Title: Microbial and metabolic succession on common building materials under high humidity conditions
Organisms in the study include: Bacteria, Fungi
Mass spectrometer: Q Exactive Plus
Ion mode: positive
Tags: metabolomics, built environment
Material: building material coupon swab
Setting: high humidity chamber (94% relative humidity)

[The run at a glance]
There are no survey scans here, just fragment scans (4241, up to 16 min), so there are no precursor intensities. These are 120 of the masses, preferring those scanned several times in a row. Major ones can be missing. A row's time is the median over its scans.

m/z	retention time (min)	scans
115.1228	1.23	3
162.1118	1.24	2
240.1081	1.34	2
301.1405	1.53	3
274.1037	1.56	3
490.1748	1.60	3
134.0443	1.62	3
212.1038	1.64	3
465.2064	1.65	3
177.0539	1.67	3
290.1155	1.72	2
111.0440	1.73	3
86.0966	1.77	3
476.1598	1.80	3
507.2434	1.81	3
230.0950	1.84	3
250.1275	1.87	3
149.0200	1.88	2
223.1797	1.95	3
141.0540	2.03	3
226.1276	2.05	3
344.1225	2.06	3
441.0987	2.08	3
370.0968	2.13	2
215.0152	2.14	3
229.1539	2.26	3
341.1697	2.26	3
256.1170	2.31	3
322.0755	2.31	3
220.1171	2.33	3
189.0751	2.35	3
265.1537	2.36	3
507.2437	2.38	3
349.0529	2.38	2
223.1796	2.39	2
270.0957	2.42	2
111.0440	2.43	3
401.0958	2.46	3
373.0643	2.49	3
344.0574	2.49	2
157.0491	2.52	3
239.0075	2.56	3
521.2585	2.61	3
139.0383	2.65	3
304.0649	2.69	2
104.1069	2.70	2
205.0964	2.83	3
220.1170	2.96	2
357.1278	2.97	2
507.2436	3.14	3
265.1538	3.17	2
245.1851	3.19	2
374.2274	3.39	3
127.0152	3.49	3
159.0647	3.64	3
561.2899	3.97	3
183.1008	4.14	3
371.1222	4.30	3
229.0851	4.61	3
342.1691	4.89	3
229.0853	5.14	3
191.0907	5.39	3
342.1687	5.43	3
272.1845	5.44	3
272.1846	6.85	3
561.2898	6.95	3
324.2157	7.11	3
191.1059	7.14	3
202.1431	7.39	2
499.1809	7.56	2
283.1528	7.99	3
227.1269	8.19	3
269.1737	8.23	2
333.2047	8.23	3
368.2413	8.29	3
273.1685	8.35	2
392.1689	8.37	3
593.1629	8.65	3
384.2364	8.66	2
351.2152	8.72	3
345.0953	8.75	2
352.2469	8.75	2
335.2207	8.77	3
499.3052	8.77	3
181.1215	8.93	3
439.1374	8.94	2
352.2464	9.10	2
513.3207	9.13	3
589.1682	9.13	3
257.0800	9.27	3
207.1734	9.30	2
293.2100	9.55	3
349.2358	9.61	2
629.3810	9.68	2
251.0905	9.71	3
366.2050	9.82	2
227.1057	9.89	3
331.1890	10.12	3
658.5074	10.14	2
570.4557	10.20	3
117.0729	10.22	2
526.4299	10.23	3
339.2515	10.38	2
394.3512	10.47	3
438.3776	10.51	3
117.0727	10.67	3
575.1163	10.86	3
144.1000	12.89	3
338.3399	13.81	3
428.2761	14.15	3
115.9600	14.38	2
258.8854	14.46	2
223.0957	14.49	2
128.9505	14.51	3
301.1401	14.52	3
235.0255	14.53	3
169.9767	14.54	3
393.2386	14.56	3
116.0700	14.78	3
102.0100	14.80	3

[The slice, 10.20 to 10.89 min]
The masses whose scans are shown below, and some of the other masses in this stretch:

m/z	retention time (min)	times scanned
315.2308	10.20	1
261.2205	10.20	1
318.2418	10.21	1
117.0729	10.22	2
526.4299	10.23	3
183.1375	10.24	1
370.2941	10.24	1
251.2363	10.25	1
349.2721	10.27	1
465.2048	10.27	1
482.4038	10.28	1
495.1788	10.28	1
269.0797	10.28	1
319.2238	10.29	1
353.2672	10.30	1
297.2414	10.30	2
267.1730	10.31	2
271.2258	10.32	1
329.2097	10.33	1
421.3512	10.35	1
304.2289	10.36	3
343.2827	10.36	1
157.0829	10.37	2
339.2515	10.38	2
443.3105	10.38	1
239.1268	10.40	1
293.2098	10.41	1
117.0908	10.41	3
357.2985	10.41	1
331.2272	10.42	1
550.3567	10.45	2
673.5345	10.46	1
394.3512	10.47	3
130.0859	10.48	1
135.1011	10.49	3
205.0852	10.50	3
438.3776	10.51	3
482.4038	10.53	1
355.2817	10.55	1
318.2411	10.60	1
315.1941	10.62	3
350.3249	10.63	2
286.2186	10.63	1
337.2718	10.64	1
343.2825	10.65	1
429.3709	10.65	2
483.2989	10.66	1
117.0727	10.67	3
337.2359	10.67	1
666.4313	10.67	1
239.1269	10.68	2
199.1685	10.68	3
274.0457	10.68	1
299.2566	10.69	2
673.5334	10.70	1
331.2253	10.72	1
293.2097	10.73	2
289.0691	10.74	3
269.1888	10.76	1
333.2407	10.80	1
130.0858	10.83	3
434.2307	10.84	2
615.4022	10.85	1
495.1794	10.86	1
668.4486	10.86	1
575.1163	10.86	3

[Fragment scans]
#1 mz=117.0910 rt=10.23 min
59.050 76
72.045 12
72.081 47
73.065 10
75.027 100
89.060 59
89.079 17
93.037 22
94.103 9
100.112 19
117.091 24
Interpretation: Peaks explained: 89.060 C4H9O2+, 73.065 C4H9O+, 59.050 C3H7O+. Tentative composition C6H13O2+. Much of the strong signal is not assigned to this ion.

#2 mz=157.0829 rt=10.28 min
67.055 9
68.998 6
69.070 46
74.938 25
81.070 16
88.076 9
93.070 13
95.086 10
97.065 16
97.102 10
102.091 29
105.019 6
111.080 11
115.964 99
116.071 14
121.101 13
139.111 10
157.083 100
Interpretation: Tentative composition C6H14NaO3+. This ion alone may not settle the call. Much of the strong signal is not assigned to this ion.

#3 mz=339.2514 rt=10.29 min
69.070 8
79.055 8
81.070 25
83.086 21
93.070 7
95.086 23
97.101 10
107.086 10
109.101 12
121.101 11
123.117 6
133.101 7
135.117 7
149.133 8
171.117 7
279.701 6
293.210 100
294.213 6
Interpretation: Fragments: 293.210 C18H29O3+, 95.086 C7H11+, 83.086 C6H11+, 81.070 C6H9+. Tentatively the lipid FA 18:3;O2 ethyl ester (C20H34O4, [M+H]+). Confidence 0.54.

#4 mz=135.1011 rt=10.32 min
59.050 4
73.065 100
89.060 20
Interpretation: Fragment formulas: 89.060 C4H9O2+, 73.065 C4H9O+, 59.050 C3H7O+. Ion formula C6H15O3+; adduct and structure open. Confidence 1.00.

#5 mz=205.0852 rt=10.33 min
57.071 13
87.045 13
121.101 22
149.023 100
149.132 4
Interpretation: Ion formula C12H13O3+; adduct and structure open. Confidence 1.00. Likely class: Benzene and substituted derivatives.

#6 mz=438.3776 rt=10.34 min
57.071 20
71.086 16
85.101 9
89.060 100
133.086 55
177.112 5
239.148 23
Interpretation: Assigned product ions: 239.148 C10H23O6+, 85.101 C6H13+, 71.086 C5H11+, 57.071 C4H9+. Ion C23H52NO6+, likely [M+NH4]+ of C23H48O6; structure open. Confidence 0.97. Likely class: Organooxygen compounds.

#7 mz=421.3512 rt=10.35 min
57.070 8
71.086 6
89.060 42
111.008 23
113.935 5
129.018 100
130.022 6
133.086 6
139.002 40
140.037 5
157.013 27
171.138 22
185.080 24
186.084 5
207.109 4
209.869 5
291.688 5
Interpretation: Ion formula C23H49O6+; adduct and structure open. This ion alone may not settle the call.

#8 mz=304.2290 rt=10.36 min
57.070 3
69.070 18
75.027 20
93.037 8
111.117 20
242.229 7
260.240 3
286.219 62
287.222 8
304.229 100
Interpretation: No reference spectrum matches. Candidate ion formulas, none certain: C16H34NO2S+, score 0.62. If right, neutral C16H33NO2S, [M+H]+. If C16H34NO2S+: peaks explained: 286.219 C16H32NOS+, 260.240 C15H34NS+, 111.117 C8H15+, 93.037 C3H9OS+, 75.027 C3H7S+, 69.070 C5H9+. Losses from the precursor: H2O to 286.219.

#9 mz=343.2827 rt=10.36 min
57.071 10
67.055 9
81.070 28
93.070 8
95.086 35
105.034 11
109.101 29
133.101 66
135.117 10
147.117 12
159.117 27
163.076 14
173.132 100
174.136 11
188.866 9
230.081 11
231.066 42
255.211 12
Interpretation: Fragments: 173.132 C13H17+, 159.117 C12H15+, 133.101 C10H13+, 109.101 C8H13+, 95.086 C7H11+, 81.070 C6H9+. Ion C20H39O4+, likely [M+H]+ of C20H38O4; structure open. Confidence 0.73.

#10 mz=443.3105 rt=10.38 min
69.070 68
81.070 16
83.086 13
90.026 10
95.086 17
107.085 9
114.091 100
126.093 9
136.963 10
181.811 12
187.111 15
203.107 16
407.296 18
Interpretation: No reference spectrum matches. Candidate ion formulas, none certain: C23H43N2O6+, score 0.43. Low-mass fragments fit 114.091 C6H12NO+, 95.086 C7H11+, 83.086 C6H11+, 81.070 C6H9+, 69.070 C5H9+.

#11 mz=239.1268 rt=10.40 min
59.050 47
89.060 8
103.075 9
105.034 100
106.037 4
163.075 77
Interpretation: Assigned ions: 163.075 C10H11O2+, 105.034 C7H5O+, 103.075 C5H11O2+, 59.050 C3H7O+. Ion C13H19O4+, likely [M+H]+ of C13H18O4; structure open. Confidence 0.99.
Structure candidates for C13H18O4 [M+H]+, most likely first:
14% 2-[2-(2-methoxyethoxy)ethoxy]-1-phenylethanone, COCCOCCOCC(=O)c1ccccc1
9% 1-(2-hydroxypropoxy)propan-2-yl benzoate, CC(O)COCC(C)OC(=O)c1ccccc1
77% something else

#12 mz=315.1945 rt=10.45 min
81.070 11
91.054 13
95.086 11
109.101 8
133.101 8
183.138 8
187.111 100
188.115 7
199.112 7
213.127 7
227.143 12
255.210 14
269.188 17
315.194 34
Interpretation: Fragment formulas: 227.143 C16H19O+, 213.127 C15H17O+, 199.112 C14H15O+, 187.111 C13H15O+. Formula C20H26O3, ion [M+H]+. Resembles 1,4a-dimethyl-9-oxo-7-propan-2-yl-3,4,10,10a-tetrahydro-2H-phenanthrene-1-carboxylic acid (C1CC(C)(C(=O)O)C2CC(=O)c3cc(C(C)C)ccc3C2(C)C1) but not peak for peak; possibly an isomer.

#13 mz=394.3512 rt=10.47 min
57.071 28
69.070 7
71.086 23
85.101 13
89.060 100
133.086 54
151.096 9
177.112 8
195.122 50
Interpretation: Fragment formulas: 195.122 C8H19O5+, 71.086 C5H11+, 57.071 C4H9+. Ion C21H48NO5+, likely [M+NH4]+ of C21H44O5; structure open. Confidence 0.97. Likely class: Organooxygen compounds.

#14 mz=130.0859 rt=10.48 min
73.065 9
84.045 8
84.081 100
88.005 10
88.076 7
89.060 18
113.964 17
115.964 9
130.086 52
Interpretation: Fragments: 89.060 C4H9O2+, 84.081 C5H10N+, 84.045 C4H6NO+, 73.065 C4H9O+. Ion C6H12NO2+, likely [M+H]+ of C6H11NO2; structure open. Confidence 0.98.
Structure candidates for C6H11NO2 [M+H]+, most likely first:
19% Pipecolic acid, O=C(O)C1CCCCN1
7% cycloleucine, NC1(C(=O)O)CCCC1
4% N-Methyl-L-proline, CN1CCCC1C(=O)O
4% 2-iminohexanoic acid, CCCCC(=N)C(=O)O
66% something else

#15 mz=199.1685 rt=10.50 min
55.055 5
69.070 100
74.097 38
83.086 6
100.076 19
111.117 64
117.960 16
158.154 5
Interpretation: Assigned ions: 111.117 C8H15+, 83.086 C6H11+, 69.070 C5H9+. Ion C12H23O2+, likely [M+H]+ of C12H22O2; structure open. Confidence 0.96.

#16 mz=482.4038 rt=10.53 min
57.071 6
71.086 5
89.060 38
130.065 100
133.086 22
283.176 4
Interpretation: Ion formula C25H56NO7+; adduct and structure open. Confidence 0.92. Likely class: Organooxygen compounds. This scan alone may not settle the call.

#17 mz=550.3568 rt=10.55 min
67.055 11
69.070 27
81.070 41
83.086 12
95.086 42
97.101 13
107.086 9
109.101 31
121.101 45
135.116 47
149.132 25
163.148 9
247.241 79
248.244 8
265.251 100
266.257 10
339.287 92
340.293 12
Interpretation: Ion C27H52NO10+, likely [M+NH4]+ of C27H48O10; structure open. Confidence 0.97.
Structure candidates for C27H48O10 [M+NH4]+, most likely first:
6% CCCCCCCCC=CCCCCCCCC(=O)OCC(O)COC1OC(C(=O)O)C(O)C(O)C1O (in silico)
6% CCCCCCCCC=CCCCCCCCC(=O)OCC(CO)OC1OC(C(=O)O)C(O)C(O)C1O (in silico)
88% something else

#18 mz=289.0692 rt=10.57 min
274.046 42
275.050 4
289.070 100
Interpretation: Ion formula C15H13O6+; adduct and structure open. Confidence 1.00. Likely class: Benzopyrans.

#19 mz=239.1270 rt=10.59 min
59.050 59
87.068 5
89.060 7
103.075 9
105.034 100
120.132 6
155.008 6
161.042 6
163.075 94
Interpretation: Fragments: 163.075 C10H11O2+, 105.034 C7H5O+, 103.075 C5H11O2+, 59.050 C3H7O+. Ion C13H19O4+, likely [M+H]+ of C13H18O4; structure open. Confidence 0.99.
Structure candidates for C13H18O4 [M+H]+, most likely first:
14% 2-[2-(2-methoxyethoxy)ethoxy]-1-phenylethanone, COCCOCCOCC(=O)c1ccccc1
9% 1-(2-hydroxypropoxy)propan-2-yl benzoate, CC(O)COCC(C)OC(=O)c1ccccc1
77% something else

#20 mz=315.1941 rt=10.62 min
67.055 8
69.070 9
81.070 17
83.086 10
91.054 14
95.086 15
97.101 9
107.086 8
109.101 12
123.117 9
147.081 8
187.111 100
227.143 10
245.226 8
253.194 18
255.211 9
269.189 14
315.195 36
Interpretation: Peaks explained: 253.194 C19H25+, 187.111 C13H15O+, 81.070 C6H9+. Ion formula C20H27O3+; adduct and structure open. Confidence 1.00. Likely class: Prenol lipids.

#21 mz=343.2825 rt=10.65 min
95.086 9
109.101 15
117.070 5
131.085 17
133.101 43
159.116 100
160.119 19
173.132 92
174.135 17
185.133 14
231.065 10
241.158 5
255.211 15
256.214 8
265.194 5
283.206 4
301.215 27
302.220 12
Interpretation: Fragment formulas: 173.132 C13H17+, 159.116 C12H15+. Ion C20H39O4+, likely [M+H]+ of C20H38O4; structure open. Confidence 0.72.

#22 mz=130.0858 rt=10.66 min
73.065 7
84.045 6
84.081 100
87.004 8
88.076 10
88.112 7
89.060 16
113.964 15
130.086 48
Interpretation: Assigned ions: 89.060 C4H9O2+, 88.076 C4H10NO+, 84.081 C5H10N+, 84.045 C4H6NO+, 73.065 C4H9O+. Ion C6H12NO2+, likely [M+H]+ of C6H11NO2; structure open. Confidence 0.98. Likely class: Carboxylic acids and derivatives.
Structure candidates for C6H11NO2 [M+H]+, most likely first:
19% Pipecolic acid, O=C(O)C1CCCCN1
7% cycloleucine, NC1(C(=O)O)CCCC1
4% N-Methyl-L-proline, CN1CCCC1C(=O)O
4% 2-iminohexanoic acid, CCCCC(=N)C(=O)O
66% something else

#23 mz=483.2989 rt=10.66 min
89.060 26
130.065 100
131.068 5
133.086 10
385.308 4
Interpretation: Tentative composition C32H39N2O2+. Confidence 0.58.
Structure candidates for C32H38N2O2 [M+H]+, most likely first:
24% Prochaetoglobosin-I, CC1=CC(C)CC=CC2C=C(C)C(C)C3C(Cc4c[nH]c5ccccc45)N=C(O)C23C(=O)C=CCC1
7% CC=C(C)C=CC=CCC(C)C=C(C)CCC=CC(=O)C1=CC(Cc2c[nH]c3ccccc23)NC1=O
69% something else

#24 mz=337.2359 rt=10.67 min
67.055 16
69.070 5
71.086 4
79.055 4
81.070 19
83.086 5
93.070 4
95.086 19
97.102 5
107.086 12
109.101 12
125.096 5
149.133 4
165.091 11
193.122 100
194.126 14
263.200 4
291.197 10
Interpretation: Assigned ions: 193.122 C12H17O2+, 95.086 C7H11+, 81.070 C6H9+. Tentatively the lipid FA 18:4;O2 ethyl ester (C20H32O4, [M+H]+). Confidence 0.55.

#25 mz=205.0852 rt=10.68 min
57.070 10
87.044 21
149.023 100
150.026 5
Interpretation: Assigned product ions: 149.023 C8H5O3+, 87.044 C4H7O2+, 57.070 C4H9+. Ion formula C12H13O3+; adduct and structure open. Confidence 1.00.

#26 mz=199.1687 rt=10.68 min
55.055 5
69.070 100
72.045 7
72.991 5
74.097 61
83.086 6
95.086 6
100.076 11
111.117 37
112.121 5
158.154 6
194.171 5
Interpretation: Fragment formulas: 111.117 C8H15+, 95.086 C7H11+, 83.086 C6H11+, 69.070 C5H9+. Ion C12H23O2+, likely [M+H]+ of C12H22O2; structure open. Confidence 0.96.

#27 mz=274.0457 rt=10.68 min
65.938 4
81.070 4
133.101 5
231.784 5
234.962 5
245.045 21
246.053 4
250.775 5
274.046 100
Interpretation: Tentatively 3-(2-Furoyl)quinoline-2-carboxaldehyde, O=Cc1nc2ccccc2cc1C(=O)c1ccco1 (C15H9NO3, [M+Na]+).

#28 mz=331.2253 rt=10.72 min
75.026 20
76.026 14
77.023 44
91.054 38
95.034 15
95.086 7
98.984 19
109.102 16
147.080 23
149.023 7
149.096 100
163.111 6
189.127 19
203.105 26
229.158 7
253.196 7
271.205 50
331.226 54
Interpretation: Fragment formulas: 271.205 C19H27O+, 149.096 C10H13O+. Ion C21H31O3+, likely [M+H]+ of C21H30O3; structure open. Confidence 0.90.
Structure candidates for C21H30O3 [M+H]+, most likely first:
7% Totarol-19-Carboxylic Acid, Methyl Ester, COC(=O)C1(C)CCCC2(C)c3ccc(O)c(C(C)C)c3CCC12
5% COC(=O)C1(C)CCCC2(C)c3cc(O)cc(C(C)C)c3CCC12
88% something else

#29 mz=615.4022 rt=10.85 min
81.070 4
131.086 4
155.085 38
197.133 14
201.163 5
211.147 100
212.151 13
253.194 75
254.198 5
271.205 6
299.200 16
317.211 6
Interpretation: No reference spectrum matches. Candidate ion formulas, none certain: C40H55O5+, score 0.59; C32H59N2O7S+, score 0.24. If right, neutral C40H54O5, [M+H]+. If C40H55O5+: peaks explained: 253.194 C19H25+, 211.147 C16H19+.

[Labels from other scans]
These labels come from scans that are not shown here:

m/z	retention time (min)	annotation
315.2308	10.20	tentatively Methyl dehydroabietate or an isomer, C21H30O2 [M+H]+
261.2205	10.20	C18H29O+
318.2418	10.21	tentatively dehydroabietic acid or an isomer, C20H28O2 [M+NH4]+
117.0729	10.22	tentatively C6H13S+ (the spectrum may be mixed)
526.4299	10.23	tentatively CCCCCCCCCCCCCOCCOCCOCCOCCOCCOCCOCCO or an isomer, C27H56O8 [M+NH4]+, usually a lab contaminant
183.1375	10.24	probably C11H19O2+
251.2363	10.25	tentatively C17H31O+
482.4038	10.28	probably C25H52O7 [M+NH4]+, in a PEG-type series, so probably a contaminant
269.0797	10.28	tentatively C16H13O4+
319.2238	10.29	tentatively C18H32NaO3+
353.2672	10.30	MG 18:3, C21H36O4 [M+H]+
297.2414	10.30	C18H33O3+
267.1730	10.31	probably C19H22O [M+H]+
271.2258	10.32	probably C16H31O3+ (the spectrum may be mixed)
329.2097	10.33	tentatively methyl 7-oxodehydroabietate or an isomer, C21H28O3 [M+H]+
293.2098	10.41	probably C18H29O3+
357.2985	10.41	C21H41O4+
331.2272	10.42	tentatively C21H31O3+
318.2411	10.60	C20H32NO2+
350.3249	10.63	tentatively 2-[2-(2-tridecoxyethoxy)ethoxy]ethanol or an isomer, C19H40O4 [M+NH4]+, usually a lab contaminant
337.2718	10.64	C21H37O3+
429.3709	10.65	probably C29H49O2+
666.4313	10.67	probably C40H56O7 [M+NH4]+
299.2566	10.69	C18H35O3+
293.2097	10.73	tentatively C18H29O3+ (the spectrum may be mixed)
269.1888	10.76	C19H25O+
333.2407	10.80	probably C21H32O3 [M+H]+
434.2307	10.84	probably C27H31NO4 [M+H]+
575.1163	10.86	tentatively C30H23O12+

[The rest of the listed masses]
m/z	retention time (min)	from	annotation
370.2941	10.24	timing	probably [M+NH4]+ of the molecule that gives 353.2672 (MG 18:3)
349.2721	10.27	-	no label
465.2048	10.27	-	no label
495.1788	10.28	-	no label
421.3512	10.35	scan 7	probably C23H49O6+
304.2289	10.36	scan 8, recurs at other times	no label (perhaps background, or a peak's tail)
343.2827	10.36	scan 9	probably C20H38O4 [M+H]+
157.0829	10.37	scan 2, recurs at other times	tentatively C6H14NaO3+ (the spectrum may be mixed) (perhaps background, or a peak's tail)
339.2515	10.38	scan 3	tentatively FA 18:3;O2 ethyl ester, C20H34O4 [M+H]+
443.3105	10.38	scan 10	no label
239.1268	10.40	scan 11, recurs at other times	probably C13H18O4 [M+H]+ (perhaps background, or a peak's tail)
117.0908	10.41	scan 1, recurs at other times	tentatively C6H13O2+ (the spectrum may be mixed) (perhaps background, or a peak's tail)
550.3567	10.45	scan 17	probably C27H48O10 [M+NH4]+
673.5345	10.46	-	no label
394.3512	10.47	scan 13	probably C21H44O5 [M+NH4]+, in a PEG-type series, so probably a contaminant
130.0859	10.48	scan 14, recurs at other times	probably C6H11NO2 [M+H]+ (perhaps background, or a peak's tail)
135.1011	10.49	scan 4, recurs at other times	C6H15O3+ (perhaps background, or a peak's tail)
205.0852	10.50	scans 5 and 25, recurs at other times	C12H13O3+ (perhaps background, or a peak's tail)
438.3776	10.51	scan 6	probably C23H48O6 [M+NH4]+, in a PEG-type series, so probably a contaminant
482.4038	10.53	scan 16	probably C25H56NO7+, in a PEG-type series, so probably a contaminant
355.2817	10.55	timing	probably [M+Na]+ of the molecule that gives 350.3249 (tentatively 2-[2-(2-tridecoxyethoxy)ethoxy]ethanol or an isomer), usually a lab contaminant
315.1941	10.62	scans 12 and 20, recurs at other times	tentatively 1,4a-dimethyl-9-oxo-7-propan-2-yl-3,4,10,10a-tetrahydro-2H-phenanthrene-1-carboxylic acid or an isomer, C20H26O3 [M+H]+ (perhaps background, or a peak's tail)
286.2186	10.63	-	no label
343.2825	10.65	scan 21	probably C20H38O4 [M+H]+
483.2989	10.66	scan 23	tentatively C32H39N2O2+
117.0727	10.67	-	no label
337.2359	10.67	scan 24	tentatively FA 18:4;O2 ethyl ester, C20H32O4 [M+H]+
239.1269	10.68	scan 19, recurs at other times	probably C13H18O4 [M+H]+ (perhaps background, or a peak's tail)
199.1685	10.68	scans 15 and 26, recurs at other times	probably C12H22O2 [M+H]+ (perhaps background, or a peak's tail)
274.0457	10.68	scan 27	tentatively 3-(2-Furoyl)quinoline-2-carboxaldehyde, C15H9NO3 [M+Na]+
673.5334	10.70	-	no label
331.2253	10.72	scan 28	probably C21H30O3 [M+H]+
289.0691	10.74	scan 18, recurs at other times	C15H13O6+ (perhaps background, or a peak's tail)
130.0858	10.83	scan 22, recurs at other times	probably C6H11NO2 [M+H]+ (perhaps background, or a peak's tail)
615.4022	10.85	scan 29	no label
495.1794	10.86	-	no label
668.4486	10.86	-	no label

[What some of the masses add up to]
- At 10.30 min, 2 masses probably come from one molecule, MG 18:3 (C21H36O4): 353.2672 [M+H]+ and 370.2941 [M+NH4]+.
- At 10.63 min, 2 masses probably come from one molecule, tentatively 2-[2-(2-tridecoxyethoxy)ethoxy]ethanol or an isomer (C19H40O4), usually a lab contaminant: 350.3249 [M+NH4]+ and 355.2817 [M+Na]+.